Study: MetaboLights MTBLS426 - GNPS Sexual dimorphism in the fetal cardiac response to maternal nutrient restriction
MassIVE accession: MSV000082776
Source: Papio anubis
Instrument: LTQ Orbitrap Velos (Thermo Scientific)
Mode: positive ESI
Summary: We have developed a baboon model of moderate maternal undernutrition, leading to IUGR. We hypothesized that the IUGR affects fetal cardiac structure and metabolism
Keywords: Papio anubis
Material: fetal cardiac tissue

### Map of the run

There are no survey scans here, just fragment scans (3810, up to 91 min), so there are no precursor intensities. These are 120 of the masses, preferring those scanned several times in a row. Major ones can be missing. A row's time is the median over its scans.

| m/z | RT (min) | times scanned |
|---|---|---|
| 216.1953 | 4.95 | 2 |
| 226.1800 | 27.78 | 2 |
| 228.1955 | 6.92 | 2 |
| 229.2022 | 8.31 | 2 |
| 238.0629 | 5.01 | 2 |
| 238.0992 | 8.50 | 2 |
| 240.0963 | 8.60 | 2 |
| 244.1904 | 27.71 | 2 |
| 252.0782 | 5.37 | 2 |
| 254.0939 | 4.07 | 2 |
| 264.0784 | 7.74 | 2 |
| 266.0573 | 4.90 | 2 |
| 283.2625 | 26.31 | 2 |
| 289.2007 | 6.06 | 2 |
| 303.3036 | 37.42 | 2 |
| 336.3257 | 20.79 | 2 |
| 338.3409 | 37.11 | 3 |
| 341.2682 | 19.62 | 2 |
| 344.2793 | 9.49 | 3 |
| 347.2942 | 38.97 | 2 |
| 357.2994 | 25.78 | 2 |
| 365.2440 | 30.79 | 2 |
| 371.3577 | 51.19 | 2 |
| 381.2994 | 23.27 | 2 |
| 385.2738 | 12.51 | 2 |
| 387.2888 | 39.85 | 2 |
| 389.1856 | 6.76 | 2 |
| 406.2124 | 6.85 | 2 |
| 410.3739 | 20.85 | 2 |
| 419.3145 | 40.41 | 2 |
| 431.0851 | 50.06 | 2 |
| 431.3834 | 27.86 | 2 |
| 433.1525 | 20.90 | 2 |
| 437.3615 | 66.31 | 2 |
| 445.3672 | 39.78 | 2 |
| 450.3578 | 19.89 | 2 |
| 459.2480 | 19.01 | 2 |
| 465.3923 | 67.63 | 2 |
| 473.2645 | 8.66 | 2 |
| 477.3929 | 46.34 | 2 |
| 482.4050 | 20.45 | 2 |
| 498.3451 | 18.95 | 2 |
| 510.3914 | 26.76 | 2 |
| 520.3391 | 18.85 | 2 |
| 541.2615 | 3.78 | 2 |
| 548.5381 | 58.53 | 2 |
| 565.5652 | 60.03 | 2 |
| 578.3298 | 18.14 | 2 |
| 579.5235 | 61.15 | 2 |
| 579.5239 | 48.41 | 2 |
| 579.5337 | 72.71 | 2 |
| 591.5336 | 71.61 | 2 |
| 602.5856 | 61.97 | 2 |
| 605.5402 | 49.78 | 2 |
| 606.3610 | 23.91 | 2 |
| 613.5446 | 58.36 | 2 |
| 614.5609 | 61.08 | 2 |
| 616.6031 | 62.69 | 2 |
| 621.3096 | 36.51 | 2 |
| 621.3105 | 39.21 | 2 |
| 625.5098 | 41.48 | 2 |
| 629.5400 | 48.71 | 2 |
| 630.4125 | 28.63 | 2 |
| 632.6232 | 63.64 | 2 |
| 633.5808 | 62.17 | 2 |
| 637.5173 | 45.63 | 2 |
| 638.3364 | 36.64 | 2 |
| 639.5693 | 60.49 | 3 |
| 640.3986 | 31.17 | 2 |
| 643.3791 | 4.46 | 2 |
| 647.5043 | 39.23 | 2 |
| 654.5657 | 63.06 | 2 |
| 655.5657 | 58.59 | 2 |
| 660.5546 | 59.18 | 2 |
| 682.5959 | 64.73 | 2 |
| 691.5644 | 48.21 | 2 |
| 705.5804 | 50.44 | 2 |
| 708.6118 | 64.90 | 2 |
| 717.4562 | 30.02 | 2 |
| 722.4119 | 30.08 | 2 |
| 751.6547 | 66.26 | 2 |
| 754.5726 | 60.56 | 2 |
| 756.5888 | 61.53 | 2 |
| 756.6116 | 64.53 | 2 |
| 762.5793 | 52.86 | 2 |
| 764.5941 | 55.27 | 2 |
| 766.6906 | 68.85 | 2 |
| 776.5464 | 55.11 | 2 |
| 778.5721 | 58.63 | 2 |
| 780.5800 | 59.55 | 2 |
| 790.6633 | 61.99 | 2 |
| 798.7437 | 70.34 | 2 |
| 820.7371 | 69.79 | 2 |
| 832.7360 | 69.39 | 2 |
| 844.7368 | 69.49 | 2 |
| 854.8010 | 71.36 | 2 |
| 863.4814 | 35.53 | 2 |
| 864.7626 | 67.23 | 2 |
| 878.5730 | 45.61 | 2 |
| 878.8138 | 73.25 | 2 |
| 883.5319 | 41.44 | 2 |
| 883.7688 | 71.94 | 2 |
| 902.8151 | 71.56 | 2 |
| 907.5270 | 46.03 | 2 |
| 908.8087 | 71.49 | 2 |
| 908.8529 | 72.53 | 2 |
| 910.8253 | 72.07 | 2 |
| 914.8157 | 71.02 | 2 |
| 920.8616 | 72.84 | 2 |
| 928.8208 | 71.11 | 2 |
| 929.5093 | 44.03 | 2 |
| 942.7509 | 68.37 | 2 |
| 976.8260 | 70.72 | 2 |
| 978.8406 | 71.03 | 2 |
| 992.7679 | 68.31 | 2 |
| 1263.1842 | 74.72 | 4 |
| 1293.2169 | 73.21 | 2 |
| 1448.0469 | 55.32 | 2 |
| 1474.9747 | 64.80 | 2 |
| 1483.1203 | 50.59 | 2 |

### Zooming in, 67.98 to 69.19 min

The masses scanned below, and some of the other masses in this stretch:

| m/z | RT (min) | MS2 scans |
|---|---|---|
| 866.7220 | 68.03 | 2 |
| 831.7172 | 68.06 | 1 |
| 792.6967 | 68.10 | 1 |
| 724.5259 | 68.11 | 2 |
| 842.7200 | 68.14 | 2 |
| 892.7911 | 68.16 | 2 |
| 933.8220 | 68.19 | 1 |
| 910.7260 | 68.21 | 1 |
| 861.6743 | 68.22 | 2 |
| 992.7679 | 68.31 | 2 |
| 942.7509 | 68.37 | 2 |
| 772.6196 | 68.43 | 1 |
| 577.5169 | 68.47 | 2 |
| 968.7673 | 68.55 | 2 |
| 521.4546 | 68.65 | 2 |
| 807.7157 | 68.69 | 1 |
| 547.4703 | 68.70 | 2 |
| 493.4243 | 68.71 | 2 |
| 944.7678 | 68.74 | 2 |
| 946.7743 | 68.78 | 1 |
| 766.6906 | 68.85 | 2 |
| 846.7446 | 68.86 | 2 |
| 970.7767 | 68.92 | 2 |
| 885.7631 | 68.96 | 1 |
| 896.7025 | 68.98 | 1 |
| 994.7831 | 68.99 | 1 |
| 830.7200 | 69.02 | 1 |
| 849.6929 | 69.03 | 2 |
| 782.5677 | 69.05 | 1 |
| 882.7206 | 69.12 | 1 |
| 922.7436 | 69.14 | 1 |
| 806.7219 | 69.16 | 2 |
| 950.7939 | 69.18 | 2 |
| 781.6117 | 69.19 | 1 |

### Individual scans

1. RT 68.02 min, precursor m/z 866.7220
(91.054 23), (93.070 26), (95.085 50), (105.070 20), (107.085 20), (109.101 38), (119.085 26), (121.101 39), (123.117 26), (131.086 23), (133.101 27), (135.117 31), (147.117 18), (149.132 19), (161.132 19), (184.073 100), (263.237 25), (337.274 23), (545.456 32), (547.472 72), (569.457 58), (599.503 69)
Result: [M+NH4]+ of TG 52:7, C55H92O6 (rule-based lipid annotation).
Peak assignments:
- 91.054 C7H7+
- 93.070 C7H9+
- 95.085 C7H11+
- 105.070 C8H9+
- 107.085 C8H11+
- 109.101 C8H13+
- 119.085 C9H11+
- 121.101 C9H13+
- 123.117 C9H15+
- 131.086 C10H11+
- 133.101 C10H13+
- 135.117 C10H15+
- 147.117 C11H15+
- 149.132 C11H17+
- 161.132 C12H17+
- 263.237 C18H31O+
- 337.274 C21H37O3+
- 545.456 C35H61O4+
- 547.472 C35H63O4+
- 569.457 C37H61O4+
- 599.503 C39H67O4+

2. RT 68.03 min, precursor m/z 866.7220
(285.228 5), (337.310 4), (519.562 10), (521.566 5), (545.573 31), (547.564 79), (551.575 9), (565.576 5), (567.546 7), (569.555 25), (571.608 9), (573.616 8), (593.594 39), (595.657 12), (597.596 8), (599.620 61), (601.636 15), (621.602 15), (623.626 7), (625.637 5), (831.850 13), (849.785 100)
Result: Tentative composition C55H96NO6+.

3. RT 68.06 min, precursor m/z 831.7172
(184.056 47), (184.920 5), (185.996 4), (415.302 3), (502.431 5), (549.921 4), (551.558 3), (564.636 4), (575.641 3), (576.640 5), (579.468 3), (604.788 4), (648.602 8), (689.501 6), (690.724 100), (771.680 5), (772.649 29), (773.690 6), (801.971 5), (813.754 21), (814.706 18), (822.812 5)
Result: Tentative composition C51H95N2O6+. Another ion of the same compound would help confirm this.

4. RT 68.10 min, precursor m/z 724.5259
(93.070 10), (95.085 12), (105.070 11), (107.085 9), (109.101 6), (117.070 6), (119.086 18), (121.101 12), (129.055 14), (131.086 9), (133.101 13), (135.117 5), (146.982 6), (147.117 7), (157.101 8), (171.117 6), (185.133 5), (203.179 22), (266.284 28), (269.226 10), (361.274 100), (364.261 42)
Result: Composition C41H75NO7P+; not identified further.
Peak assignments:
- 93.070 C7H9+
- 95.085 C7H11+
- 105.070 C8H9+
- 107.085 C8H11+
- 109.101 C8H13+
- 117.070 C9H9+
- 119.086 C9H11+
- 121.101 C9H13+
- 129.055 C6H9O3+
- 131.086 C10H11+
- 133.101 C10H13+
- 135.117 C10H15+
- 147.117 C11H15+
- 157.101 C12H13+
- 171.117 C13H15+
- 185.133 C14H17+
- 203.179 C15H23+
- 266.284 C18H36N+
- 269.226 C20H29+
- 361.274 C23H37O3+
- 364.261 C18H39NO4P+

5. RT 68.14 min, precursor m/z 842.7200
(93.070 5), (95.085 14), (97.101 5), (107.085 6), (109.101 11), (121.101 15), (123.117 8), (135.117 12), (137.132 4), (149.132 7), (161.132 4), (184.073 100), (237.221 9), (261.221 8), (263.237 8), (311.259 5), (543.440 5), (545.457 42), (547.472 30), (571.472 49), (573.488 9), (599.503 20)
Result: Level 3: TG 50:5 | C53H92O6 | [M+NH4]+.
Peak assignments:
- 93.070 C7H9+
- 95.085 C7H11+
- 97.101 C7H13+
- 107.085 C8H11+
- 109.101 C8H13+
- 121.101 C9H13+
- 123.117 C9H15+
- 135.117 C10H15+
- 137.132 C10H17+
- 149.132 C11H17+
- 161.132 C12H17+
- 237.221 C16H29O+
- 261.221 C18H29O+
- 263.237 C18H31O+
- 311.259 C19H35O3+
- 543.440 C35H59O4+
- 545.457 C35H61O4+
- 547.472 C35H63O4+
- 571.472 C37H63O4+
- 573.488 C37H65O4+
- 599.503 C39H67O4+

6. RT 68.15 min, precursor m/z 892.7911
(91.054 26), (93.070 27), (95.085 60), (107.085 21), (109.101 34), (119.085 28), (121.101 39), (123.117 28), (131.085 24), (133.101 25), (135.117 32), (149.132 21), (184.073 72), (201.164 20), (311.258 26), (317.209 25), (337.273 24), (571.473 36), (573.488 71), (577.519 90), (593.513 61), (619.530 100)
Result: Fragments with one fitting formula: 149.132 C11H17+, 135.117 C10H15+, 133.101 C10H13+, 131.085 C10H11+, 123.117 C9H15+, 121.101 C9H13+, 119.085 C9H11+, 109.101 C8H13+, 107.085 C8H11+, 95.085 C7H11+, 93.070 C7H9+, 91.054 C7H7+. Commonly read as 91.054 (benzyl or tropylium), though other structures fit.

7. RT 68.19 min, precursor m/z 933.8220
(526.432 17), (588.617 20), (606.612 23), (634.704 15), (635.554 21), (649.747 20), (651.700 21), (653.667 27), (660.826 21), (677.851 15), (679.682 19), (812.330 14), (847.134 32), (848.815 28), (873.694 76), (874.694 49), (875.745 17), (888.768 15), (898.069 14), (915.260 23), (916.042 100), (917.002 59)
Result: Composition C57H109N2O7+; not identified further. Another ion of the same compound would help confirm this.

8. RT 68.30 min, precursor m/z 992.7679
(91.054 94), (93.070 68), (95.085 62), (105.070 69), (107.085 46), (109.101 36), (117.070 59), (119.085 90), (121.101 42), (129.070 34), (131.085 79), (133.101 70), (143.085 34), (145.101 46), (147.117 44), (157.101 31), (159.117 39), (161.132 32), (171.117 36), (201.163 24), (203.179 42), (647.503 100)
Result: Lipid: TG 62:14 (C65H98O6, [M+NH4]+).
Peak assignments:
- 91.054 C7H7+
- 93.070 C7H9+
- 95.085 C7H11+
- 105.070 C8H9+
- 107.085 C8H11+
- 109.101 C8H13+
- 117.070 C9H9+
- 119.085 C9H11+
- 121.101 C9H13+
- 129.070 C10H9+
- 131.085 C10H11+
- 133.101 C10H13+
- 143.085 C11H11+
- 145.101 C11H13+
- 147.117 C11H15+
- 157.101 C12H13+
- 159.117 C12H15+
- 161.132 C12H17+
- 171.117 C13H15+
- 201.163 C15H21+
- 203.179 C15H23+
- 647.503 C43H67O4+

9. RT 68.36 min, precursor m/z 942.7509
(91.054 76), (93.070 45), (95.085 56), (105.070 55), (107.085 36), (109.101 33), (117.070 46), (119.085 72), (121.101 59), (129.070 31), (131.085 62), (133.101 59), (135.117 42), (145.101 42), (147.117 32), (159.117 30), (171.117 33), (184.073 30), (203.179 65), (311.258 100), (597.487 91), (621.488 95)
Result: [M+NH4]+ of TG 58:11, C61H96O6 (rule-based lipid annotation).
Peak assignments:
- 91.054 C7H7+
- 93.070 C7H9+
- 95.085 C7H11+
- 105.070 C8H9+
- 107.085 C8H11+
- 109.101 C8H13+
- 117.070 C9H9+
- 119.085 C9H11+
- 121.101 C9H13+
- 129.070 C10H9+
- 131.085 C10H11+
- 133.101 C10H13+
- 135.117 C10H15+
- 145.101 C11H13+
- 147.117 C11H15+
- 159.117 C12H15+
- 171.117 C13H15+
- 203.179 C15H23+
- 311.258 C19H35O3+
- 597.487 C39H65O4+
- 621.488 C41H65O4+

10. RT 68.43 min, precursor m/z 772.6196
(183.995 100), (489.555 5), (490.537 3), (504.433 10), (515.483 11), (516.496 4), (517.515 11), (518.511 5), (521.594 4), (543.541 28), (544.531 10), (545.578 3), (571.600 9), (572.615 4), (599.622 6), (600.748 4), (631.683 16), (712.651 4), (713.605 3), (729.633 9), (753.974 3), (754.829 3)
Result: Tentative composition C44H87NO7P+.

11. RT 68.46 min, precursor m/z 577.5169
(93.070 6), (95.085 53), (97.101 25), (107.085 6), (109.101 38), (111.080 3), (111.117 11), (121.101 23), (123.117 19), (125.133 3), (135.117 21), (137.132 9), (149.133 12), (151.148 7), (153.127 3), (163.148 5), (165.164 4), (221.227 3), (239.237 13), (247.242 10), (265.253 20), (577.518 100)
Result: Composition C37H69O4+; not identified further. Class: Glycerolipids.
Peak assignments:
- 93.070 C7H9+
- 95.085 C7H11+
- 97.101 C7H13+
- 107.085 C8H11+
- 109.101 C8H13+
- 111.080 C7H11O+
- 111.117 C8H15+
- 121.101 C9H13+
- 123.117 C9H15+
- 125.133 C9H17+
- 135.117 C10H15+
- 137.132 C10H17+
- 149.133 C11H17+
- 151.148 C11H19+
- 153.127 C10H17O+
- 163.148 C12H19+
- 165.164 C12H21+
- 221.227 C16H29+
- 239.237 C16H31O+
- 247.242 C18H31+
- 265.253 C18H33O+
- 577.518 precursor

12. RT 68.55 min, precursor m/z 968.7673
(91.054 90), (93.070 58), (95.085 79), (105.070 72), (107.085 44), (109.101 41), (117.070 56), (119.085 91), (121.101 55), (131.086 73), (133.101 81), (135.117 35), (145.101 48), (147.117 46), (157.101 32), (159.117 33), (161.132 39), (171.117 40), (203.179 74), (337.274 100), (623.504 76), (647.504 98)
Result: Level 3: TG 60:12 | C63H98O6 | [M+NH4]+.
Peak assignments:
- 91.054 C7H7+
- 93.070 C7H9+
- 95.085 C7H11+
- 105.070 C8H9+
- 107.085 C8H11+
- 109.101 C8H13+
- 117.070 C9H9+
- 119.085 C9H11+
- 121.101 C9H13+
- 131.086 C10H11+
- 133.101 C10H13+
- 135.117 C10H15+
- 145.101 C11H13+
- 147.117 C11H15+
- 157.101 C12H13+
- 159.117 C12H15+
- 161.132 C12H17+
- 171.117 C13H15+
- 203.179 C15H23+
- 337.274 C21H37O3+
- 623.504 C41H67O4+
- 647.504 C43H67O4+

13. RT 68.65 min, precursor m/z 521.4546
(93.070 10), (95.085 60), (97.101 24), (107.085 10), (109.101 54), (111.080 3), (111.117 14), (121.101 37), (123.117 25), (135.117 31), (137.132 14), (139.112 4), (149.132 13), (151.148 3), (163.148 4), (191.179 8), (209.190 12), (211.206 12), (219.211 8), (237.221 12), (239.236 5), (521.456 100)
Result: Composition C33H61O4+; not identified further.
Peak assignments:
- 93.070 C7H9+
- 95.085 C7H11+
- 97.101 C7H13+
- 107.085 C8H11+
- 109.101 C8H13+
- 111.080 C7H11O+
- 111.117 C8H15+
- 121.101 C9H13+
- 123.117 C9H15+
- 135.117 C10H15+
- 137.132 C10H17+
- 139.112 C9H15O+
- 149.132 C11H17+
- 151.148 C11H19+
- 163.148 C12H19+
- 191.179 C14H23+
- 209.190 C14H25O+
- 211.206 C14H27O+
- 219.211 C16H27+
- 237.221 C16H29O+
- 239.236 C16H31O+
- 521.456 precursor

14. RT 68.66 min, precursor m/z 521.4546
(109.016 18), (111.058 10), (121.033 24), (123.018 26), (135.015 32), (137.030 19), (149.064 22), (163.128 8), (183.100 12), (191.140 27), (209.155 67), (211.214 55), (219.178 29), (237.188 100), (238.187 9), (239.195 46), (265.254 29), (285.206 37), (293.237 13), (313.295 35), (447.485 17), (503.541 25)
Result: Composition C33H61O4+; not identified further. This scan alone may not settle the call. Much of the strong signal is not assigned to this ion.

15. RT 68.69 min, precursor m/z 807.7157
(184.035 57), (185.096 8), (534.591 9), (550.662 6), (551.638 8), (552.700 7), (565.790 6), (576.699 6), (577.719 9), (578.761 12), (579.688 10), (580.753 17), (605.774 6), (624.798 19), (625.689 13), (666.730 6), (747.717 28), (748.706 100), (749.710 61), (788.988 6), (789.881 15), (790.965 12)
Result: Tentative composition C49H95N2O6+. Another ion of the same compound would help confirm this.

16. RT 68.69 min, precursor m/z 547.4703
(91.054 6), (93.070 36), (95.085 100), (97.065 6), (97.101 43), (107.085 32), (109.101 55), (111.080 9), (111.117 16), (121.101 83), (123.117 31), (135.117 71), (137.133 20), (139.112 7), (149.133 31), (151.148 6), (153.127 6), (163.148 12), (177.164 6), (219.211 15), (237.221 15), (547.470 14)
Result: Composition C35H63O4+; not identified further. Class: Glycerolipids.
Peak assignments:
- 91.054 C7H7+
- 93.070 C7H9+
- 95.085 C7H11+
- 97.065 C6H9O+
- 97.101 C7H13+
- 107.085 C8H11+
- 109.101 C8H13+
- 111.080 C7H11O+
- 111.117 C8H15+
- 121.101 C9H13+
- 123.117 C9H15+
- 135.117 C10H15+
- 137.133 C10H17+
- 139.112 C9H15O+
- 149.133 C11H17+
- 151.148 C11H19+
- 153.127 C10H17O+
- 163.148 C12H19+
- 177.164 C13H21+
- 219.211 C16H27+
- 237.221 C16H29O+
- 547.470 precursor

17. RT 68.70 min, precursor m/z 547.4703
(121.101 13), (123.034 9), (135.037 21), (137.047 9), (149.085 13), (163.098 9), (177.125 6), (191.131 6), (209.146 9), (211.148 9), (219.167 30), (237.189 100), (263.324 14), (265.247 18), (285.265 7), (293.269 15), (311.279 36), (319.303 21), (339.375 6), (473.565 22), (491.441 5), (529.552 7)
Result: Tentative composition C35H63O4+. Much of the strong signal is not assigned to this ion.

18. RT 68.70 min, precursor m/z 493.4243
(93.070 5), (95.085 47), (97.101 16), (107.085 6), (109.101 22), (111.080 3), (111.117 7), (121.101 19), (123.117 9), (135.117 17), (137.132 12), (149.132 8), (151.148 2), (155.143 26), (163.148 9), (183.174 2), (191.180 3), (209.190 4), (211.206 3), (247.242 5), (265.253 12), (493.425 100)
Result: Composition C31H57O4+; not identified further. Class: Glycerolipids.
Peak assignments:
- 93.070 C7H9+
- 95.085 C7H11+
- 97.101 C7H13+
- 107.085 C8H11+
- 109.101 C8H13+
- 111.080 C7H11O+
- 111.117 C8H15+
- 121.101 C9H13+
- 123.117 C9H15+
- 135.117 C10H15+
- 137.132 C10H17+
- 149.132 C11H17+
- 151.148 C11H19+
- 155.143 C10H19O+
- 163.148 C12H19+
- 183.174 C12H23O+
- 191.180 C14H23+
- 209.190 C14H25O+
- 211.206 C14H27O+
- 247.242 C18H31+
- 265.253 C18H33O+
- 493.425 precursor

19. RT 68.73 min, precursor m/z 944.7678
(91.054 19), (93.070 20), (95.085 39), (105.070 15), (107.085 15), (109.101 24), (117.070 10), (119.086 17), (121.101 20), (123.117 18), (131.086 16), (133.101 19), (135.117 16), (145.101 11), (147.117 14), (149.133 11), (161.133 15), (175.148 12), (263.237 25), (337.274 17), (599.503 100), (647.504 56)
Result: [M+NH4]+ of TG 58:10, C61H98O6 (rule-based lipid annotation).
Peak assignments:
- 91.054 C7H7+
- 93.070 C7H9+
- 95.085 C7H11+
- 105.070 C8H9+
- 107.085 C8H11+
- 109.101 C8H13+
- 117.070 C9H9+
- 119.086 C9H11+
- 121.101 C9H13+
- 123.117 C9H15+
- 131.086 C10H11+
- 133.101 C10H13+
- 135.117 C10H15+
- 145.101 C11H13+
- 147.117 C11H15+
- 149.133 C11H17+
- 161.133 C12H17+
- 175.148 C13H19+
- 263.237 C18H31O+
- 337.274 C21H37O3+
- 599.503 C39H67O4+
- 647.504 C43H67O4+

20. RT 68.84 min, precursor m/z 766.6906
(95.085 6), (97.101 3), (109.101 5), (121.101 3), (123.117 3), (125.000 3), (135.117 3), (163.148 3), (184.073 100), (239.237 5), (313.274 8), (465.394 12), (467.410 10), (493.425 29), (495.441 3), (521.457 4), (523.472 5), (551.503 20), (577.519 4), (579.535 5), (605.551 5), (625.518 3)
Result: Lipid: TG 44:1 (C47H88O6, [M+NH4]+).
Peak assignments:
- 95.085 C7H11+
- 109.101 C8H13+
- 239.237 C16H31O+
- 313.274 C19H37O3+
- 465.394 C29H53O4+
- 467.410 C29H55O4+
- 493.425 C31H57O4+
- 521.457 C33H61O4+
- 523.472 C33H63O4+
- 551.503 C35H67O4+
- 577.519 C37H69O4+
- 579.535 C37H71O4+
- 605.551 C39H73O4+

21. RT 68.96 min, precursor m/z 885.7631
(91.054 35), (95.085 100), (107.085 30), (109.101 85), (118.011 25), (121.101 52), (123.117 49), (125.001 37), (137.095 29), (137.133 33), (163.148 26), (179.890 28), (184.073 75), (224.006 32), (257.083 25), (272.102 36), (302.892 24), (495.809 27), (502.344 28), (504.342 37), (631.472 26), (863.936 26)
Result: Fragments with one fitting formula: 163.148 C12H19+, 137.133 C10H17+, 123.117 C9H15+, 121.101 C9H13+, 109.101 C8H13+, 107.085 C8H11+, 95.085 C7H11+, 91.054 C7H7+. Commonly read as 91.054 (benzyl or tropylium), though other structures fit.

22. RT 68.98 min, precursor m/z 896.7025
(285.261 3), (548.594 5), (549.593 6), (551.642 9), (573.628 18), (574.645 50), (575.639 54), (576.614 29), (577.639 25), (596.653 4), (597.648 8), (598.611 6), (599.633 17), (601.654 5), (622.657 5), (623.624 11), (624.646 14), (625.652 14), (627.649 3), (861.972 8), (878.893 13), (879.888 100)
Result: Tentative composition C52H99NO8P+. This scan alone may not settle the call.

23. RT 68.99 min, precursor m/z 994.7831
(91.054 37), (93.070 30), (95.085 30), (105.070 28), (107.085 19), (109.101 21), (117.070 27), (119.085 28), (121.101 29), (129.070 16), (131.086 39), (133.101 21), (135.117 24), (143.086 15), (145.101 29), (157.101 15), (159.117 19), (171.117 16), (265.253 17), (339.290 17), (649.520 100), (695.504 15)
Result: Lipid: TG 62:13 (C65H100O6, [M+NH4]+).
Peak assignments:
- 91.054 C7H7+
- 93.070 C7H9+
- 95.085 C7H11+
- 105.070 C8H9+
- 107.085 C8H11+
- 109.101 C8H13+
- 117.070 C9H9+
- 119.085 C9H11+
- 121.101 C9H13+
- 129.070 C10H9+
- 131.086 C10H11+
- 133.101 C10H13+
- 135.117 C10H15+
- 143.086 C11H11+
- 145.101 C11H13+
- 157.101 C12H13+
- 159.117 C12H15+
- 171.117 C13H15+
- 265.253 C18H33O+
- 339.290 C21H39O3+
- 649.520 C43H69O4+
- 695.504 C47H67O4+

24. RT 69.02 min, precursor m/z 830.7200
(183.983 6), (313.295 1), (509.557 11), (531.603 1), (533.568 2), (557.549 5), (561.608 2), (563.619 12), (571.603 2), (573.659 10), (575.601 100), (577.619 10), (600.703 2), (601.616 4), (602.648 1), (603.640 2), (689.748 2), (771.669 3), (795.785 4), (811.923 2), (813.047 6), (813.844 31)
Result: Tentative composition C52H96NO6+.
Peak assignments:
- 557.549 C35H73O4+

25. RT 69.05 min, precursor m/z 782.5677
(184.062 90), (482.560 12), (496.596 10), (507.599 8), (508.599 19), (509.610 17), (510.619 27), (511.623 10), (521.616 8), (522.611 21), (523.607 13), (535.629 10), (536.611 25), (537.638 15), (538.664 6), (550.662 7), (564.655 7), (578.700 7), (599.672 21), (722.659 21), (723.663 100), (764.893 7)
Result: Tentative composition C44H81NO8P+. Much of the strong signal is not assigned to this ion.

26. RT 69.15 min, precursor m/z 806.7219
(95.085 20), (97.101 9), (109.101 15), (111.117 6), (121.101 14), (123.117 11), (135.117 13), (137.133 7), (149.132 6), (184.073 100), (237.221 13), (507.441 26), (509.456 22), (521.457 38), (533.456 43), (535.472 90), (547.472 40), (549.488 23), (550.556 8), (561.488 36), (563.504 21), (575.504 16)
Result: triacylglycerol; TG 47:2; C50H92O6; [M+NH4]+.
Peak assignments:
- 95.085 C7H11+
- 97.101 C7H13+
- 109.101 C8H13+
- 111.117 C8H15+
- 121.101 C9H13+
- 123.117 C9H15+
- 135.117 C10H15+
- 137.133 C10H17+
- 149.132 C11H17+
- 237.221 C16H29O+
- 507.441 C32H59O4+
- 509.456 C32H61O4+
- 521.457 C33H61O4+
- 533.456 C34H61O4+
- 535.472 C34H63O4+
- 547.472 C35H63O4+
- 549.488 C35H65O4+
- 550.556 C36H72NO2+
- 561.488 C36H65O4+
- 563.504 C36H67O4+
- 575.504 C37H67O4+

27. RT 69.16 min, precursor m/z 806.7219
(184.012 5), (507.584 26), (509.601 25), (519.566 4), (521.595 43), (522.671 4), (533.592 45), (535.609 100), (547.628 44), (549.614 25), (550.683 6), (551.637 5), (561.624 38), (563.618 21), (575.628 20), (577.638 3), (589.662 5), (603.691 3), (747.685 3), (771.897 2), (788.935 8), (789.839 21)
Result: Tentative composition C50H96NO6+.

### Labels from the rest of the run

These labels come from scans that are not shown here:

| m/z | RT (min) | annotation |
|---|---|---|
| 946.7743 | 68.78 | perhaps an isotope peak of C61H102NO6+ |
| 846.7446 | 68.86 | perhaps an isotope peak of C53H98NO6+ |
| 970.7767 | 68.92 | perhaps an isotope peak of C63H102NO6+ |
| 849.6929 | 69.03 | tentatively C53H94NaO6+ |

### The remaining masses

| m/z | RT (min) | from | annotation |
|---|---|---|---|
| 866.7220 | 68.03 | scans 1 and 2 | TG 52:7, C55H92O6 [M+NH4]+ |
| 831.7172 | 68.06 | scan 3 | tentatively C51H95N2O6+ |
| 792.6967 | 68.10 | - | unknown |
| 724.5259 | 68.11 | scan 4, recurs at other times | C41H75NO7P+ (perhaps background, or a peak's tail) |
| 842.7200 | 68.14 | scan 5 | TG 50:5, C53H92O6 [M+NH4]+ |
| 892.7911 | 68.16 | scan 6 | unknown |
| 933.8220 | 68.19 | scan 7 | probably C57H109N2O7+ |
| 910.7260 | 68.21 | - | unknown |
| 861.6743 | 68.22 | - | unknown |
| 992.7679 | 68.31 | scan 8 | TG 62:14, C65H98O6 [M+NH4]+ |
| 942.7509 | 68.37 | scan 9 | TG 58:11, C61H96O6 [M+NH4]+ |
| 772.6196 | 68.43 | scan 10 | tentatively C44H87NO7P+ |
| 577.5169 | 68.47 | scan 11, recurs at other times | C37H69O4+ (perhaps background, or a peak's tail) |
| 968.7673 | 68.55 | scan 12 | TG 60:12, C63H98O6 [M+NH4]+ |
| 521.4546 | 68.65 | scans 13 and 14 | C33H61O4+ |
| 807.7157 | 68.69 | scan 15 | tentatively C49H95N2O6+ |
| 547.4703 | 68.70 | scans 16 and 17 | C35H63O4+ |
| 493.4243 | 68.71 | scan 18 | C31H57O4+ |
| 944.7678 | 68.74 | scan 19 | TG 58:10, C61H98O6 [M+NH4]+ |
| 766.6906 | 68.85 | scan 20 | TG 44:1, C47H88O6 [M+NH4]+ |
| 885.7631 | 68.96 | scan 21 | unknown |
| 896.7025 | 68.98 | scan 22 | tentatively C52H99NO8P+ |
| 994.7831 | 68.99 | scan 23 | TG 62:13, C65H100O6 [M+NH4]+ |
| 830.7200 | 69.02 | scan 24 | tentatively C52H96NO6+ |
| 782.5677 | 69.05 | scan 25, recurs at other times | tentatively C44H81NO8P+ (the spectrum may be mixed) (perhaps background, or a peak's tail) |
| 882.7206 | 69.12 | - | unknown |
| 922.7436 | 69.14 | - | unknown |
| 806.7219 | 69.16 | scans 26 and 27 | TG 47:2, C50H92O6 [M+NH4]+ |
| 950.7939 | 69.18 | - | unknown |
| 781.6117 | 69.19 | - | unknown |